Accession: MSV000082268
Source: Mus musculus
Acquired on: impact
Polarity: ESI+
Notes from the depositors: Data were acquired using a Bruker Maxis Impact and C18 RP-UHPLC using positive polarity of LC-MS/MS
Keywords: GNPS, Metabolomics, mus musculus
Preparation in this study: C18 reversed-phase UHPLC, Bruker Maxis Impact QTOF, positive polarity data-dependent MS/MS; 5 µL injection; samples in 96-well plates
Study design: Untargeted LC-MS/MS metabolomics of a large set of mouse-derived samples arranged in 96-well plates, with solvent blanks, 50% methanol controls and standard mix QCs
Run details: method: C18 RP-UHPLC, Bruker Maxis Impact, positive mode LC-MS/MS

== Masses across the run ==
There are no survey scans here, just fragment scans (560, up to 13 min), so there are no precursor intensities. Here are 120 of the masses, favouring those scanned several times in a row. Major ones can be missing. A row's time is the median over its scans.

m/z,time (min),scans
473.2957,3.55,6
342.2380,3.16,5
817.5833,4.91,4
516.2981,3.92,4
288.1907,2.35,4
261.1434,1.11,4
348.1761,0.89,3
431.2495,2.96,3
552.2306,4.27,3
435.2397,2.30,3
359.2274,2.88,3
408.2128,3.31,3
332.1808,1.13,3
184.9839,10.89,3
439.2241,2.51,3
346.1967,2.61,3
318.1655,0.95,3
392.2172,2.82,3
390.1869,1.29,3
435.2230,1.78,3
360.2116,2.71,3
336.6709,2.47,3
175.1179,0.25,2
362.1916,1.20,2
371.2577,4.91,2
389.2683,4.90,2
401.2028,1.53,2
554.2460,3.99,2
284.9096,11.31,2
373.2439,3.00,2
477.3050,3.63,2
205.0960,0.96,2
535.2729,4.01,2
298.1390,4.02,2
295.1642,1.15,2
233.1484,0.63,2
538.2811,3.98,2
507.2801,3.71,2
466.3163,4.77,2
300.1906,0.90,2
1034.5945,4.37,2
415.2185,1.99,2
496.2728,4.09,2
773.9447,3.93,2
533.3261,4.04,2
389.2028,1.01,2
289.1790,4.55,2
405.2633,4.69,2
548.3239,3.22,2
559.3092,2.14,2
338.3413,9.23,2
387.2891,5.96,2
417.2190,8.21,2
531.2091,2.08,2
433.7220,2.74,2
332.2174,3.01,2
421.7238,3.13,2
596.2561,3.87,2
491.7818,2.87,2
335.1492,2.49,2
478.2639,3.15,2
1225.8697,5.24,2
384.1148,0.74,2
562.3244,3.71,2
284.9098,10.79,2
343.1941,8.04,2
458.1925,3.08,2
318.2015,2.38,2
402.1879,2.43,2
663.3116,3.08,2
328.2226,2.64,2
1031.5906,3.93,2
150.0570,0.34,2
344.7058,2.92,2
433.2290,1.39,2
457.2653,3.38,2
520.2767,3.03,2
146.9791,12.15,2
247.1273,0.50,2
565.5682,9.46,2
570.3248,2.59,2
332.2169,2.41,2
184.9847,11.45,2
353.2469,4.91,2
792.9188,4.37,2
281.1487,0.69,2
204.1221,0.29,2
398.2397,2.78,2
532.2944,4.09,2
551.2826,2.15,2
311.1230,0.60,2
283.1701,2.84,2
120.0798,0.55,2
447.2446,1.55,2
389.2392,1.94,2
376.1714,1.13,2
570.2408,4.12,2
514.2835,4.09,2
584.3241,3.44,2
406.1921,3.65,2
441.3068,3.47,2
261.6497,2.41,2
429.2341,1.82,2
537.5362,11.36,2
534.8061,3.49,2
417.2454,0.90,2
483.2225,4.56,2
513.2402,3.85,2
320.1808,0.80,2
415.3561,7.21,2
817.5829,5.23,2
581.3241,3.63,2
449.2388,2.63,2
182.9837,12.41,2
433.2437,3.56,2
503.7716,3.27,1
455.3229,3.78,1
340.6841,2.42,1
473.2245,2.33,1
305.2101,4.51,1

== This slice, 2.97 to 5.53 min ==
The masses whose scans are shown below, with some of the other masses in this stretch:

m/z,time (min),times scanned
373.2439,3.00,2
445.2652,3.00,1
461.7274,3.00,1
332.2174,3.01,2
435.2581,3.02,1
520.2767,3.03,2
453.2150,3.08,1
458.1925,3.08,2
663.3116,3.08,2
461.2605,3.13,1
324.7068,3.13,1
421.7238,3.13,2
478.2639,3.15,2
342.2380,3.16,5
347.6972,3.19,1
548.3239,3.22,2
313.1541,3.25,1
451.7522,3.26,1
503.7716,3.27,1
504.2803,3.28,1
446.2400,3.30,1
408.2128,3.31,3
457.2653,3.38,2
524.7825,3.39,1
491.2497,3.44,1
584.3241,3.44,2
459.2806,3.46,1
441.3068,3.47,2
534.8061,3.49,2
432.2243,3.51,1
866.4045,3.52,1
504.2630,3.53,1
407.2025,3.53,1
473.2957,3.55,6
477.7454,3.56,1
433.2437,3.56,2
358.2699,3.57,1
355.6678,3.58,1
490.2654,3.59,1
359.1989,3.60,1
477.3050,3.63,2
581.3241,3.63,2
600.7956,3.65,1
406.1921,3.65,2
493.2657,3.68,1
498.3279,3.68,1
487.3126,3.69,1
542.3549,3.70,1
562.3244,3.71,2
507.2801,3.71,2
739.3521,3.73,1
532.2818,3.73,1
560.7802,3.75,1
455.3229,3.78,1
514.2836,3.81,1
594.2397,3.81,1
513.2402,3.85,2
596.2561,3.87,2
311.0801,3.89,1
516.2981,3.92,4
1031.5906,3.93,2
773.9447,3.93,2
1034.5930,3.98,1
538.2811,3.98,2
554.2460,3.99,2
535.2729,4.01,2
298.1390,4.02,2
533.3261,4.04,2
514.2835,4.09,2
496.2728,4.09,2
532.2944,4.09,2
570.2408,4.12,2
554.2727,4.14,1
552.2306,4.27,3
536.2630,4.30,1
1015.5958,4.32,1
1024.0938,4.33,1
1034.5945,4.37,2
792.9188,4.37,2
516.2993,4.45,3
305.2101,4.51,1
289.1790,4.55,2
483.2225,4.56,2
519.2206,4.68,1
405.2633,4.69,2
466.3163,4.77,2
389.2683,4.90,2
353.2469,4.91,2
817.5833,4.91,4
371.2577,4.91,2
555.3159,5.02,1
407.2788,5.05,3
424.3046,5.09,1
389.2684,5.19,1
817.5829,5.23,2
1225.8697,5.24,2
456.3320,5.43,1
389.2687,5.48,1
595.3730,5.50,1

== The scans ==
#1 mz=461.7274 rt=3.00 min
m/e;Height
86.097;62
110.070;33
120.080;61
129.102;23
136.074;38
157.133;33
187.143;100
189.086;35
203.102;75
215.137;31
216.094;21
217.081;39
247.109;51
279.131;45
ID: Small ions: 157.133 C8H17N2O+, 129.102 C6H13N2O+, 110.070 C5H8N3+, 86.097 C5H12N+. Often a marker: 110.070 (histidine immonium), 86.097 (leucine or isoleucine immonium); isomers are possible. No confident formula. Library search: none.

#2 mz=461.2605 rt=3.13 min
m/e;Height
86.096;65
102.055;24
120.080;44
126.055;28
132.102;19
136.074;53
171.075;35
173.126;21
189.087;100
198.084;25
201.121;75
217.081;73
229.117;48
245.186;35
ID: Small ions: 171.075 C7H11N2O3+, 132.102 C6H14NO2+, 102.055 C4H8NO2+, 86.096 C5H12N+. Often a marker: 86.096 (leucine or isoleucine immonium); isomers are possible. No confident formula. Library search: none.

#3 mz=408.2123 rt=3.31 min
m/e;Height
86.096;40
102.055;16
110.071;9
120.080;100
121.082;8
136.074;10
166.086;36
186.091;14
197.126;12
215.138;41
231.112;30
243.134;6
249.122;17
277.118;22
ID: Likely formula C20H29N3O6 ([M+H]+, ion C20H30N3O6+). Confidence 0.98. Class: Polypeptides.
Peaks:
  86.096 C5H12N+
  102.055 C4H8NO2+
  110.071 C5H8N3+
  136.074 C8H10NO+
  166.086 C9H12NO2+
  197.126 C10H17N2O2+
  215.138 C10H19N2O3+ loss of C10H11NO3
  231.112 C13H15N2O2+ loss of C7H15NO4
  243.134 C11H19N2O4+ loss of C9H11NO2
  249.122 C13H17N2O3+ loss of C7H13NO3
  277.118 C17H15N3O+•
Possible structures for C20H29N3O6 [M+H]+ (probability):
  Glu-Phe-Leu, CC(C)CC(NC(=O)C(Cc1ccccc1)NC(=O)C(N)CCC(=O)O)C(=O)O: 0.46
  Glu-Phe-Ile, CCC(C)C(NC(=O)C(Cc1ccccc1)NC(=O)C(N)CCC(=O)O)C(=O)O: 0.13
  other: 0.41

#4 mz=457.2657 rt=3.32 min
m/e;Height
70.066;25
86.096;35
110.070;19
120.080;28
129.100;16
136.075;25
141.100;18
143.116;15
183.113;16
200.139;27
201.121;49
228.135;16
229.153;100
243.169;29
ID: Tentative composition C21H37N4O7+. Confidence 0.52.
Peaks:
  70.066 C4H8N+
  86.096 C5H12N+
  110.070 C5H8N3+
  136.075 C8H10NO+
  141.100 C7H13N2O+
  143.116 C7H15N2O+
  201.121 C9H17N2O3+
  229.153 C11H21N2O3+
  243.169 C12H23N2O3+
Possible structures for C21H36N4O7 [M+H]+ (probability):
  CCC(C)C(NC(=O)C1CCCN1C(=O)C(CCC(=O)O)NC(=O)C(N)C(C)C)C(=O)O: 0.20
  other: 0.80

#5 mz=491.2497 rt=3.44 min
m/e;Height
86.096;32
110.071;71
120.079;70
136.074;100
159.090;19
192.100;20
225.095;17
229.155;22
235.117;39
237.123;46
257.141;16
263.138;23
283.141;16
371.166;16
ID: Likely formula C24H34N4O7 ([M+H]+, ion C24H35N4O7+). A better scan would help confirm this. Confidence 0.76.
Peaks:
  86.096 C5H12N+
  110.071 C5H8N3+
  136.074 C8H10NO+
  159.090 C10H11N2+
  192.100 C11H14NO2+
  225.095 C8H17O7+
  229.155 C14H19N3+•
  237.123 C15H15N3+•
  263.138 C14H19N2O3+
  283.141 C17H19N2O2+
  371.166 C16H25N3O7+•
Possible structures for C24H34N4O7 [M+H]+ (probability):
  CCC(C)C(NC(=O)C1CCCN1C(=O)C(Cc1ccccc1)NC(=O)C(N)CC(=O)O)C(=O)O (in silico): 0.10
  CC(C)CC(NC(=O)C1CCCN1C(=O)C(Cc1ccccc1)NC(=O)C(N)CC(=O)O)C(=O)O (in silico): 0.04
  other: 0.86

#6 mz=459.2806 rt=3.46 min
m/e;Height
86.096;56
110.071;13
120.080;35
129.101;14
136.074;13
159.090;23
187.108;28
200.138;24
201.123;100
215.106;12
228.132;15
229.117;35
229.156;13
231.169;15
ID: Small ions: 159.090 C10H11N2+, 86.096 C5H12N+. Often a marker: 159.090 (tryptophan immonium), 86.096 (leucine or isoleucine immonium); isomers are possible. No confident formula. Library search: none.

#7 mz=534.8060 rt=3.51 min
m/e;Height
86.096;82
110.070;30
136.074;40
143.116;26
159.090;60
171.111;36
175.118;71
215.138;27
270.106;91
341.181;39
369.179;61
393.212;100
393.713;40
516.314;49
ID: Small ions: 159.090 C10H11N2+, 110.070 C5H8N3+, 86.096 C5H12N+. Often a marker: 159.090 (tryptophan immonium), 110.070 (histidine immonium), 86.096 (leucine or isoleucine immonium); isomers are possible. No confident formula. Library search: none.

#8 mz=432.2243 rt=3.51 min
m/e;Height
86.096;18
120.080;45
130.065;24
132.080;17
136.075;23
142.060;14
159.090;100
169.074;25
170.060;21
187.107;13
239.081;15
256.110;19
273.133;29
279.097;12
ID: [M+H]+ of C21H29N5O5; a weak lead is CC(C)CC(NC(=O)C(N)Cc1c[nH]c2ccccc12)C(=O)NC(CC(N)=O)C(=O)O or something close to it. Confidence 0.51.
Peaks:
  86.096 C5H12N+
  130.065 C9H8N+
  132.080 C9H10N+
  136.075 C8H10NO+
  142.060 C5H8N3O2+
  159.090 C10H11N2+
  169.074 C11H9N2+
  170.060 C11H8NO+
  187.107 C8H15N2O3+
  239.081 C14H11N2O2+ loss of C7H19N3O3
  256.110 C19H14N+
  273.133 C14H17N4O2+ loss of C7H13NO3
  279.097 C13H15N2O5+ loss of C8H15N3

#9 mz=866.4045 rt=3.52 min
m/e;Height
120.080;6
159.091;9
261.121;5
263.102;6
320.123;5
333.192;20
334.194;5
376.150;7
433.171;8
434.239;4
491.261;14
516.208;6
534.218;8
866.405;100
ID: No confident formula. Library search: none.

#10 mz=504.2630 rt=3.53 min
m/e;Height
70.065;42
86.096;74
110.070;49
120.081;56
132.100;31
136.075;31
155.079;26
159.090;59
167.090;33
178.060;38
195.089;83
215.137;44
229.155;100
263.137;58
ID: Small ions: 159.090 C10H11N2+, 110.070 C5H8N3+, 86.096 C5H12N+, 70.065 C4H8N+. Often a marker: 159.090 (tryptophan immonium), 110.070 (histidine immonium), 86.096 (leucine or isoleucine immonium); isomers are possible. No confident formula. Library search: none.

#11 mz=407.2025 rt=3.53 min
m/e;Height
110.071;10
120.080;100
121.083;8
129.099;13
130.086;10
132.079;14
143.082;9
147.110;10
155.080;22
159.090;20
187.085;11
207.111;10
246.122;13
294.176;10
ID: Small ions: 159.090 C10H11N2+, 132.079 C9H10N+, 130.086 C6H12NO2+. Often a marker: 159.090 (tryptophan immonium); isomers are possible. No confident formula. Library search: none.

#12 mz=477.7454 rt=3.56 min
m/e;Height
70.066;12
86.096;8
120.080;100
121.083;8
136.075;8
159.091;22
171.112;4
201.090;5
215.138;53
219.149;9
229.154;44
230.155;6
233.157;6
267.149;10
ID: Small ions: 86.096 C5H12N+, 70.066 C4H8N+. No confident formula. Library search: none.

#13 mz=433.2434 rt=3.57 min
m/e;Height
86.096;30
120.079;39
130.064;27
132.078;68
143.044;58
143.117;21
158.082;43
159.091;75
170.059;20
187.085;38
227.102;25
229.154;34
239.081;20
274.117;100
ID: Tentative composition C22H33N4O5+. Confidence 0.69.
Peaks:
  86.096 C5H12N+
  130.064 C9H8N+
  143.044 C5H7N2O3+
  143.117 C7H15N2O+
  158.082 C10H10N2+•
  159.091 C10H11N2+
  170.059 C11H8NO+
  187.085 C11H11N2O+
  227.102 C10H15N2O4+
  229.154 C11H21N2O3+
  274.117 C14H16N3O3+ loss of C8H17NO2

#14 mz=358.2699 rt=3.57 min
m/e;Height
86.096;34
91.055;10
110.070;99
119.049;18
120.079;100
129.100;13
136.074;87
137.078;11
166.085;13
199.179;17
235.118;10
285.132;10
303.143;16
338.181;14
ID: Tentative composition C18H36N3O4+. Confidence 0.64.
Peaks:
  86.096 C5H12N+
  110.070 C5H8N3+
  119.049 C8H7O+
  136.074 C8H10NO+
  166.085 C9H12NO2+
  199.179 C11H23N2O+ loss of C7H13NO3

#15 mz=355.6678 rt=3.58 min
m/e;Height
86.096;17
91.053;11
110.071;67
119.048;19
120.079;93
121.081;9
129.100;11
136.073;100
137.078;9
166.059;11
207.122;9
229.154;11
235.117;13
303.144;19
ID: Small ions: 91.053 C7H7+, 86.096 C5H12N+. Often a marker: 86.096 (leucine or isoleucine immonium); isomers are possible. No confident formula. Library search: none.

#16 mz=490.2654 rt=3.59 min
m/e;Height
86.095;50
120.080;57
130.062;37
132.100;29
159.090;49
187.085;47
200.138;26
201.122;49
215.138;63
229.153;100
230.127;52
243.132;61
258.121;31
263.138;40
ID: Likely formula C24H35N5O6 ([M+H]+, ion C24H36N5O6+). Confidence 0.93.
Peaks:
  86.095 C5H12N+
  159.090 C10H11N2+
  187.085 C11H11N2O+
  200.138 C9H18N3O2+
  201.122 C9H17N2O3+
  215.138 C10H19N2O3+
  229.153 C11H21N2O3+
  230.127 C13H16N3O+
  243.132 C11H19N2O4+
  258.121 C14H16N3O2+
  263.138 C14H19N2O3+

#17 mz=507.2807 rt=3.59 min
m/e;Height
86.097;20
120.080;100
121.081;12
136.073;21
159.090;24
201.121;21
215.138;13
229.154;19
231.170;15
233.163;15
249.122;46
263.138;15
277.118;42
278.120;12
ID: Likely formula C25H38N4O7 ([M+H]+, ion C25H39N4O7+). Confidence 0.90.
Peaks:
  86.097 C5H12N+
  159.090 C10H11N2+
  201.121 C9H17N2O3+
  215.138 C10H19N2O3+
  229.154 C11H21N2O3+
  231.170 C11H23N2O3+
  233.163 C14H21N2O+
  249.122 C13H17N2O3+
  263.138 C14H19N2O3+
  277.118 C14H17N2O4+

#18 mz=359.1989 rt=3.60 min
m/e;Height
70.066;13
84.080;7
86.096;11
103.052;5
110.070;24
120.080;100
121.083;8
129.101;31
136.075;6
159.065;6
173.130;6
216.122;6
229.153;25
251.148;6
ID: Small ions: 136.075 C8H10NO+, 86.096 C5H12N+, 84.080 C5H10N+. No confident formula. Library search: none.

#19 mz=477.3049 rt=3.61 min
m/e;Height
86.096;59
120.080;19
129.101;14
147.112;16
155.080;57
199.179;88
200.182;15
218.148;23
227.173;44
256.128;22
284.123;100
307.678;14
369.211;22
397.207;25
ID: Small ions: 86.096 C5H12N+. Often a marker: 86.096 (leucine or isoleucine immonium); isomers are possible. No confident formula. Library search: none.

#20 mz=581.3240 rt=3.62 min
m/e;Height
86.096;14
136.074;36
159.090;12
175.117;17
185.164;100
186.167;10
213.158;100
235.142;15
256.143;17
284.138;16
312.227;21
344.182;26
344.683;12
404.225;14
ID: Small ions: 159.090 C10H11N2+, 86.096 C5H12N+. No confident formula. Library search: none.

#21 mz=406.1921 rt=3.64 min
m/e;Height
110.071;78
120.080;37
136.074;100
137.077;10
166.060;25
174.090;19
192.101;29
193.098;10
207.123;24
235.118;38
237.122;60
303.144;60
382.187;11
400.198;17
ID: No confident formula. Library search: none.

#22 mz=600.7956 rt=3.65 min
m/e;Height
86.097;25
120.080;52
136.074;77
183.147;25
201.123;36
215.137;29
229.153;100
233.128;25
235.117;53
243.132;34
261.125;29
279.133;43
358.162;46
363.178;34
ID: Small ions: 86.097 C5H12N+. Often a marker: 86.097 (leucine or isoleucine immonium); isomers are possible. No confident formula. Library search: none.

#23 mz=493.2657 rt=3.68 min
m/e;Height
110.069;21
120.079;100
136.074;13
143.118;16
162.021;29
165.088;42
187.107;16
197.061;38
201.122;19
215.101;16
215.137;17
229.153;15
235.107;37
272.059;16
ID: Likely formula C24H36N4O7 ([M+H]+, ion C24H37N4O7+). Confidence 0.89. Class: Polypeptides. A better scan would help confirm this.
Peaks:
  136.074 C8H10NO+
  165.088 C8H11N3O+•
  187.107 C8H15N2O3+
  201.122 C9H17N2O3+
  215.101 C9H15N2O4+
  215.137 C10H19N2O3+
  229.153 C11H21N2O3+
  235.107 C12H15N2O3+

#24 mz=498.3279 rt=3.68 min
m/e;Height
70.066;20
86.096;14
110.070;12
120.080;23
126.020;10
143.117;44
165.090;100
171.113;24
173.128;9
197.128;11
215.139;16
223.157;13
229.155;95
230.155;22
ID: Likely formula C24H43N5O6 ([M+H]+, ion C24H44N5O6+). A better scan would help confirm this. Confidence 0.86.
Peaks:
  86.096 C5H12N+
  110.070 C5H8N3+
  143.117 C7H15N2O+
  165.090 C10H13O2+
  173.128 C8H17N2O2+
  197.128 C10H17N2O2+
  215.139 C13H17N3+•
  229.155 C14H19N3+•

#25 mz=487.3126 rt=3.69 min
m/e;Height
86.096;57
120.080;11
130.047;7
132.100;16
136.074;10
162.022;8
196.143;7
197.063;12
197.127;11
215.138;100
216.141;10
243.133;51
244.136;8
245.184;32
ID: Likely formula C23H42N4O7 ([M+H]+, ion C23H43N4O7+). Confidence 0.95.
Peaks:
  86.096 C5H12N+
  196.143 C10H18N3O+
  197.127 C10H17N2O2+
  215.138 C10H19N2O3+
  243.133 C11H19N2O4+
  245.184 C12H25N2O3+

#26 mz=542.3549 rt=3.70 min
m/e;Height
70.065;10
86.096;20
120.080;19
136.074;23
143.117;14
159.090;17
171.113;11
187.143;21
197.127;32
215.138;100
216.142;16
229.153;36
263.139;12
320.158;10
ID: Likely formula C26H47N5O7 ([M+H]+, ion C26H48N5O7+). Confidence 0.86.
Peaks:
  70.065 C4H8N+
  86.096 C5H12N+
  136.074 C8H10NO+
  143.117 C7H15N2O+
  159.090 C10H11N2+
  171.113 C8H15N2O2+
  187.143 C9H19N2O2+
  197.127 C10H17N2O2+
  215.138 C10H19N2O3+
  229.153 C11H21N2O3+
  263.139 C14H19N2O3+

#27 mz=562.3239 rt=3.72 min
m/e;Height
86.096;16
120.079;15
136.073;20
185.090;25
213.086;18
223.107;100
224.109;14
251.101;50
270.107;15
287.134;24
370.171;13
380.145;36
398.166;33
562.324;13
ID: Likely formula C28H43N5O7 ([M+H]+, ion C28H44N5O7+). Confidence 0.93. Class: Polypeptides. A better scan would help confirm this.
Peaks:
  86.096 C5H12N+
  136.073 C6H8N4+•
  185.090 C8H13N2O3+
  213.086 C9H13N2O4+
  223.107 C11H15N2O3+
  251.101 C12H15N2O4+
  270.107 C11H16N3O5+
  287.134 C11H19N4O5+
  398.166 C16H24N5O7+ loss of C12H20
  562.324 C28H44N5O7+ precursor
Possible structures for C28H43N5O7 [M+H]+ (probability):
  CCC(C)C(NC(=O)C(CO)NC(=O)C1CCCN1C(=O)C(N)Cc1ccccc1)C(=O)NC(C(=O)O)C(C)C (in silico): 0.06
  CC(C)CC(NC(=O)C(CO)NC(=O)C1CCCN1C(=O)C(N)Cc1ccccc1)C(=O)NC(C(=O)O)C(C)C (in silico): 0.05
  other: 0.89

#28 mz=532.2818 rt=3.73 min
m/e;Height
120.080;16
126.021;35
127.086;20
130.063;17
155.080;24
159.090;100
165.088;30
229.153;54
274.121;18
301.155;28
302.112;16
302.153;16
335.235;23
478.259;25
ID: Small ions: 159.090 C10H11N2+. Often a marker: 159.090 (tryptophan immonium); isomers are possible. No confident formula. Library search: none.

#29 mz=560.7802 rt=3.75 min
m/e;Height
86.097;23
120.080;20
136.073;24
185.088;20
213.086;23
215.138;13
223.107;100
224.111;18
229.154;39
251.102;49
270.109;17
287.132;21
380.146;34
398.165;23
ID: Small ions: 86.097 C5H12N+. Often a marker: 86.097 (leucine or isoleucine immonium); isomers are possible. No confident formula. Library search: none.

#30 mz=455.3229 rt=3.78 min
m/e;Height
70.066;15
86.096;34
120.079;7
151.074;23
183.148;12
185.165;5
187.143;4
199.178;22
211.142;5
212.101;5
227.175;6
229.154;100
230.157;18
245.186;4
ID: Likely formula C23H42N4O5 ([M+H]+, ion C23H43N4O5+). Confidence 0.96. Class: Polypeptides.
Peaks:
  86.096 C5H12N+
  151.074 C9H11O2+
  183.148 C10H19N2O+
  199.178 C11H23N2O+
  211.142 C11H19N2O2+
  212.101 C9H14N3O3+
  227.175 C12H23N2O2+
  229.154 C11H21N2O3+

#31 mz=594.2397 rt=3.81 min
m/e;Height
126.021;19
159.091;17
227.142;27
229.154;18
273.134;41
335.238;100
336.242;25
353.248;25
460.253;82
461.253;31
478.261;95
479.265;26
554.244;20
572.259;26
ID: Likely formula C26H43NO10S2 ([M+H]+, ion C26H44NO10S2+). Confidence 0.82. Class: Steroids and steroid derivatives.
Peaks:
  126.021 C2H8NO3S+
  227.142 C16H19O+
  273.134 C16H19NO3+•
  335.238 C21H35OS+
  353.248 C21H37O2S+
  461.253 C23H41O7S+ loss of C3H3NO3S
Possible structures for C26H43NO10S2 [M+H]+ (probability):
  CC(CCC(=O)NCCS(=O)(=O)O)C1CCC2C3C(=O)CC4CC(OS(=O)(=O)O)CCC4(C)C3CC(O)C12C (in silico): 0.04
  CC(CCC(=O)NCCS(=O)(=O)O)C1CCC2C3C(OS(=O)(=O)O)CC4CC(=O)CCC4(C)C3CC(O)C12C (in silico): 0.03
  CC(CCC(=O)NCCS(=O)(=O)O)C1CCC2C3C(O)CC4CC(=O)CCC4(C)C3CC(OS(=O)(=O)O)C12C (in silico): 0.03
  other: 0.90

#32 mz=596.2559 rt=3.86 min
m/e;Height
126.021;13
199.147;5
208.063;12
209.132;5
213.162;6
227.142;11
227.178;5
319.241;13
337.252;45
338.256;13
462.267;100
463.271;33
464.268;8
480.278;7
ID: [M+H]+ of C26H45NO10S2; a weak lead is 3-Sulfocholyltaurine, CC(CCC(=O)NCCS(=O)(=O)O)C1CCC2C3C(O)CC4CC(OS(=O)(=O)O)CCC4(C)C3CC(O)C12C or something close to it. Confidence 0.53. Class: Steroids and steroid derivatives.
Peaks:
  126.021 C2H8NO3S+
  199.147 C15H19+
  208.063 C7H14NO4S+
  209.132 C16H17+
  213.162 C16H21+
  227.142 C16H19O+
  227.178 C17H23+
Possible structures for C26H45NO10S2 [M+H]+ (probability):
  3-Sulfocholyltaurine, CC(CCC(=O)NCCS(=O)(=O)O)C1CCC2C3C(O)CC4CC(OS(=O)(=O)O)CCC4(C)C3CC(O)C12C: 0.40
  CC(CCC(=O)NCCS(=O)(=O)O)C1CCC2C3C(OS(=O)(=O)O)CC4CC(O)CCC4(C)C3CC(O)C12C: 0.13
  CC(CCC(=O)NCCS(=O)(=O)O)C1CCC2C3C(OS(=O)(=O)O)C(O)C4CC(O)CCC4(C)C3CCC12C: 0.06
  other: 0.41

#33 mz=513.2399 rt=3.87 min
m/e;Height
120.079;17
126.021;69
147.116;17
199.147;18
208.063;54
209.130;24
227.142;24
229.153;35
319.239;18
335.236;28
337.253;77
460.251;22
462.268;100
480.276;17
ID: Small ions: 147.116 C11H15+. No confident formula. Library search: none.

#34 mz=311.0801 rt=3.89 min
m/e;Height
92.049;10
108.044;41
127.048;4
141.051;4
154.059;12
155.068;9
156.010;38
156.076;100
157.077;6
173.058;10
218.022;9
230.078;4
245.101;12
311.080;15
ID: Likely Sulfadimethoxine, COc1cc(NS(=O)(=O)c2ccc(N)cc2)nc(OC)n1 (C12H14N4O4S, [M+H]+). Confidence 0.79. Class: Benzene and substituted derivatives.
Peaks:
  92.049 C6H6N+ (piece *c1ccc(N)cc1)
  108.044 C6H6NO+
  154.059 C6H8N3O2+ (piece *Nc1cc(OC)nc(OC)n1)
  155.068 C8H11O3+ loss of C4H4N4OS
  156.010 C6H6NO2S+ (piece *S(=O)(=O)c1ccc(N)cc1)
  156.076 C6H10N3O2+ (piece *Nc1cc(OC)nc(OC)n1)
  218.022 C6H8N3O4S+ (piece *S(=O)(=O)Nc1cc(OC)nc(OC)n1)
  245.101 C12H13N4O2+ loss of H2O2S
  311.080 C12H15N4O4S+ precursor
Possible structures for C12H14N4O4S [M+H]+ (probability):
  Sulfadimethoxine, COc1cc(NS(=O)(=O)c2ccc(N)cc2)nc(OC)n1: 0.79
  sulphamoprine, COc1cc(OC)nc(NS(=O)(=O)c2ccc(N)cc2)n1: 0.09
  Sulfadoxine, COc1ncnc(NS(=O)(=O)c2ccc(N)cc2)c1OC: 0.05
  other: 0.07

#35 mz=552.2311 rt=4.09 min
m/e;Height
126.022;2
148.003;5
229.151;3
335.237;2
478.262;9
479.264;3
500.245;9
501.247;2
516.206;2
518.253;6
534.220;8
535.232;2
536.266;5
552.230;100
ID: Tentative composition C24H34N5O10+. This spectrum alone may not be enough to confirm it.

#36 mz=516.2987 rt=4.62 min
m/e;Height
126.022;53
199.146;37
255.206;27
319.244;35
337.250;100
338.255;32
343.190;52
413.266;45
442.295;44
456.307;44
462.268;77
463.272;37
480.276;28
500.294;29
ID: Likely formula C26H45NO7S ([M+H]+, ion C26H46NO7S+). Confidence 0.98. Class: Steroids and steroid derivatives.
Peaks:
  199.146 C15H19+
  337.250 C24H33O+
  343.190 C18H31O4S+ loss of C8H15NO3
  442.295 C24H44NO4S+ loss of C2H2O3
  456.307 C25H44O7+•
  480.276 C26H42NO5S+ loss of 2 H2O
Possible structures for C26H45NO7S [M+H]+ (probability):
  CC(CCC(=O)NCCS(=O)(=O)O)C1CCC2C3(O)CCC4CC(O)CCC4(C)C3CC(O)C12C: 0.08
  Taurocholic acid, CC(CCC(=O)NCCS(=O)(=O)O)C1CCC2C3C(O)CC4CC(O)CCC4(C)C3CC(O)C12C: 0.06
  CC(CCC(=O)NCCS(=O)(=O)O)C1CCC2C3CC(O)C4CC(O)CCC4(C)C3CC(O)C12C: 0.04
  CC(CCC(=O)NCCS(=O)(=O)O)C1CCC2C3C(O)CC4CC(O)CCC4(C)C3C(O)CC12C: 0.04
  other: 0.78

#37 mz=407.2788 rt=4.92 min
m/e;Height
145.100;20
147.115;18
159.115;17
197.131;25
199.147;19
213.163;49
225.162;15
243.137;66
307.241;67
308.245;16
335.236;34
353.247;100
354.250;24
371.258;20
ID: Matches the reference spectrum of 3-alpha-7-beta-12-keto. Formula C24H38O5, ion [M+H]+, structure CC(CCC(=O)O)C1CCC2C3C(O)CC4CC(O)CCC4(C)C3CC(=O)C12C.
Peaks:
  145.100 C11H13+
  147.115 C11H15+
  159.115 C12H15+
  197.131 C15H17+
  199.147 C15H19+
  213.163 C16H21+ loss of C8H18O5
  307.241 C23H31+
  335.236 C24H31O+
  353.247 C24H33O2+ loss of 3 H2O

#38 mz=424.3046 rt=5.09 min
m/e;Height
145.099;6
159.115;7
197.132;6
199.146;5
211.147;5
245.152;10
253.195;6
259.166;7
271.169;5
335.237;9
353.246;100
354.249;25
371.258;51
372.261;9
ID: Comes out with scan 37, and together they fit one molecule, C24H38O5, as [M+H]+ there and [M+NH4]+ here. That would make the ion C24H42NO5+.
Peaks:
  159.115 C12H15+
  197.132 C15H17+
  199.146 C15H19+
  211.147 C16H19+
  353.246 C24H33O2+

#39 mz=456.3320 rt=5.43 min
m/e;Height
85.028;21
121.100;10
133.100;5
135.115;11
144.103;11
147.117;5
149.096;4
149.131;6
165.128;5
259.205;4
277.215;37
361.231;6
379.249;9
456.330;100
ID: Ion formula C25H46NO6+; adduct and structure open. Confidence 1.00. Class: Fatty Acyls.
Peaks:
  85.028 C4H5O2+
  121.100 C9H13+
  133.100 C10H13+
  135.115 C10H15+
  149.096 C10H13O+
  149.131 C11H17+
  277.215 C18H29O2+ loss of C7H17NO4
  456.330 C25H46NO6+ precursor

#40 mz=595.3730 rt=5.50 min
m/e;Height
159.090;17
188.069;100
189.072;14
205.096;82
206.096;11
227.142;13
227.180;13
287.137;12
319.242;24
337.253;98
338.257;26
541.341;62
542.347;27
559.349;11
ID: Tentatively Trp-CA, CC(CCC(=O)NC(Cc1c[nH]c2ccccc12)C(=O)O)C1CCC2C3C(O)CC4CC(O)CCC4(C)C3CC(O)C12C (C35H50N2O6, [M+H]+). Confidence 0.69. Class: Steroids and steroid derivatives.
Peaks:
  159.090 C10H11N2+
  188.069 C11H10NO2+
  205.096 C11H13N2O2+
  206.096 C15H12N+
  227.142 C16H19O+
  287.137 C16H19N2O3+
  541.341 C35H45N2O3+ loss of 3 H2O
  559.349 C35H47N2O4+ loss of 2 H2O
Possible structures for C35H50N2O6 [M+H]+ (probability):
  Trp-CA, CC(CCC(=O)NC(Cc1c[nH]c2ccccc12)C(=O)O)C1CCC2C3C(O)CC4CC(O)CCC4(C)C3CC(O)C12C: 0.69
  other: 0.31

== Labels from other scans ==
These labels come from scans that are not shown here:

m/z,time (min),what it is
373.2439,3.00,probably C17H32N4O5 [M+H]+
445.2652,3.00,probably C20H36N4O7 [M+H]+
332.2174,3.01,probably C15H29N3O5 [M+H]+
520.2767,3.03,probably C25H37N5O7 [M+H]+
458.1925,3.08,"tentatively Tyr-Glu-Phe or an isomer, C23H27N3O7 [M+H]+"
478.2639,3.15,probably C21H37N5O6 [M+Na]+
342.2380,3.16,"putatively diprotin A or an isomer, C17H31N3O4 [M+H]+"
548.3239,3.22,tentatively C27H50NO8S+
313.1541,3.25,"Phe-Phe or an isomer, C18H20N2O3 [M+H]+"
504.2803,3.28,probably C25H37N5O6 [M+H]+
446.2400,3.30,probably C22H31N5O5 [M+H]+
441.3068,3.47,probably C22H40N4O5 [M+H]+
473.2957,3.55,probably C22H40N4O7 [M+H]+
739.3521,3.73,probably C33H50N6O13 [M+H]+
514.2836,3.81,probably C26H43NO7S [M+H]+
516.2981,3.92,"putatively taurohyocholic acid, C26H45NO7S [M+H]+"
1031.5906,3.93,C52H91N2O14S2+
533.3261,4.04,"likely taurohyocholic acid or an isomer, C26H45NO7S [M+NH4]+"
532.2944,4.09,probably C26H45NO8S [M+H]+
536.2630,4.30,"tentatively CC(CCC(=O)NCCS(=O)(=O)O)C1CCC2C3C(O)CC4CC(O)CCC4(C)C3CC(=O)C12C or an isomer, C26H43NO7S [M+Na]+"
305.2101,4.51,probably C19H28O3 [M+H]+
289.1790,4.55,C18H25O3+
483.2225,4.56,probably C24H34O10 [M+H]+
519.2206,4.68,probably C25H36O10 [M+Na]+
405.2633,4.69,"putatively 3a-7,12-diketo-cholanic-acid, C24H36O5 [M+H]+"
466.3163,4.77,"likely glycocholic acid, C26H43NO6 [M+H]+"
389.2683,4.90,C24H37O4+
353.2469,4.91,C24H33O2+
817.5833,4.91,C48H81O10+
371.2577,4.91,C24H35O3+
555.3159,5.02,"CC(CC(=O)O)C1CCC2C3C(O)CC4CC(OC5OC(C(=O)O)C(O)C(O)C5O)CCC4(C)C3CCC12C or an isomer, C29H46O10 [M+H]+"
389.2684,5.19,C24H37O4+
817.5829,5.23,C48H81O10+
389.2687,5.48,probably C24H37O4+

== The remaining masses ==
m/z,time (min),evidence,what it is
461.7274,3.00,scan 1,no label
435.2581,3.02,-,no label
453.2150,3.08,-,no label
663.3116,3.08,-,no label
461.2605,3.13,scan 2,no label
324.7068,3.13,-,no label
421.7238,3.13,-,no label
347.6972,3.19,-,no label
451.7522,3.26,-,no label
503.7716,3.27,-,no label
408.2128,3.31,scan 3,probably C20H29N3O6 [M+H]+
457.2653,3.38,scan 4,tentatively C21H37N4O7+
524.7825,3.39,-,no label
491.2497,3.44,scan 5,probably C24H34N4O7 [M+H]+
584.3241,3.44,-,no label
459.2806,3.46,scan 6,no label
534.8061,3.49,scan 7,no label
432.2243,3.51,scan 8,"tentatively CC(C)CC(NC(=O)C(N)Cc1c[nH]c2ccccc12)C(=O)NC(CC(N)=O)C(=O)O or an isomer, C21H29N5O5 [M+H]+"
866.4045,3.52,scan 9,no label
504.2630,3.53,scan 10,no label
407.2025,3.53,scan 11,no label
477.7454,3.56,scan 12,no label
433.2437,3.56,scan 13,tentatively C22H33N4O5+
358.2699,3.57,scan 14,tentatively C18H36N3O4+
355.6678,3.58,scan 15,no label
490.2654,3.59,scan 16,probably C24H35N5O6 [M+H]+
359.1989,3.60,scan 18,no label
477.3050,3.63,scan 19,no label
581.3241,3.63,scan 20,no label
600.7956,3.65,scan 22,no label
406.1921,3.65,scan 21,no label
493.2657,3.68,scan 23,probably C24H36N4O7 [M+H]+
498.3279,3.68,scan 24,probably C24H43N5O6 [M+H]+
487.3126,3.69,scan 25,probably C23H42N4O7 [M+H]+
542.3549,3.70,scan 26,probably C26H47N5O7 [M+H]+
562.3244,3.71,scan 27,probably C28H43N5O7 [M+H]+
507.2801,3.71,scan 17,probably C25H38N4O7 [M+H]+
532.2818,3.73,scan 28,no label
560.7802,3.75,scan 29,no label
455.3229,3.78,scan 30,probably C23H42N4O5 [M+H]+
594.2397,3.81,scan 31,probably C26H43NO10S2 [M+H]+
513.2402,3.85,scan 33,no label
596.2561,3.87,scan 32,"tentatively 3-Sulfocholyltaurine or an isomer, C26H45NO10S2 [M+H]+"
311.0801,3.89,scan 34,"likely Sulfadimethoxine, C12H14N4O4S [M+H]+, often an added standard"
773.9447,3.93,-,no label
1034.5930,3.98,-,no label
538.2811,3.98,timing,probably [M+Na]+ of the molecule that gives 516.2981 (putatively taurohyocholic acid)
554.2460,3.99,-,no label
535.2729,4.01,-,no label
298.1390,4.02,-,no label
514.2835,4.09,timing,probably [M+H-H2O]+ of the molecule that gives 532.2944 (C26H45NO8S)
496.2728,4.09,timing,probably [M+H-2H2O]+ of the molecule that gives 532.2944 (C26H45NO8S)
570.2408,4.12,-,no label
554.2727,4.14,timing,probably [M+Na]+ of the molecule that gives 532.2944 (C26H45NO8S)
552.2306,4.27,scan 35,tentatively C24H34N5O10+
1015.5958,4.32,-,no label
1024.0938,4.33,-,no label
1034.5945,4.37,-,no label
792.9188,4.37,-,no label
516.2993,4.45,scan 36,probably C26H45NO7S [M+H]+
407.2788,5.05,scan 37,"putatively 3-alpha-7-beta-12-keto, C24H38O5 [M+H]+"
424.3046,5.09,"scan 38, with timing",probably [M+NH4]+ of the molecule that gives 407.2788 (putatively 3-alpha-7-beta-12-keto)
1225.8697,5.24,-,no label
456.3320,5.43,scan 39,C25H46NO6+
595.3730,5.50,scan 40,"tentatively Trp-CA, C35H50N2O6 [M+H]+"

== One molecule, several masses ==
- At 3.92 min, 2 masses probably come from one molecule, putatively taurohyocholic acid (C26H45NO7S): 516.2981 [M+H]+ and 538.2811 [M+Na]+.
- At 4.09 min, 4 masses probably come from one molecule, C26H45NO8S: 532.2944 [M+H]+, 554.2727 [M+Na]+, 514.2835 [M+H-H2O]+ and 496.2728 [M+H-2H2O]+.
- At 5.05 min, 2 masses probably come from one molecule, putatively 3-alpha-7-beta-12-keto (C24H38O5): 407.2788 [M+H]+ and 424.3046 [M+NH4]+.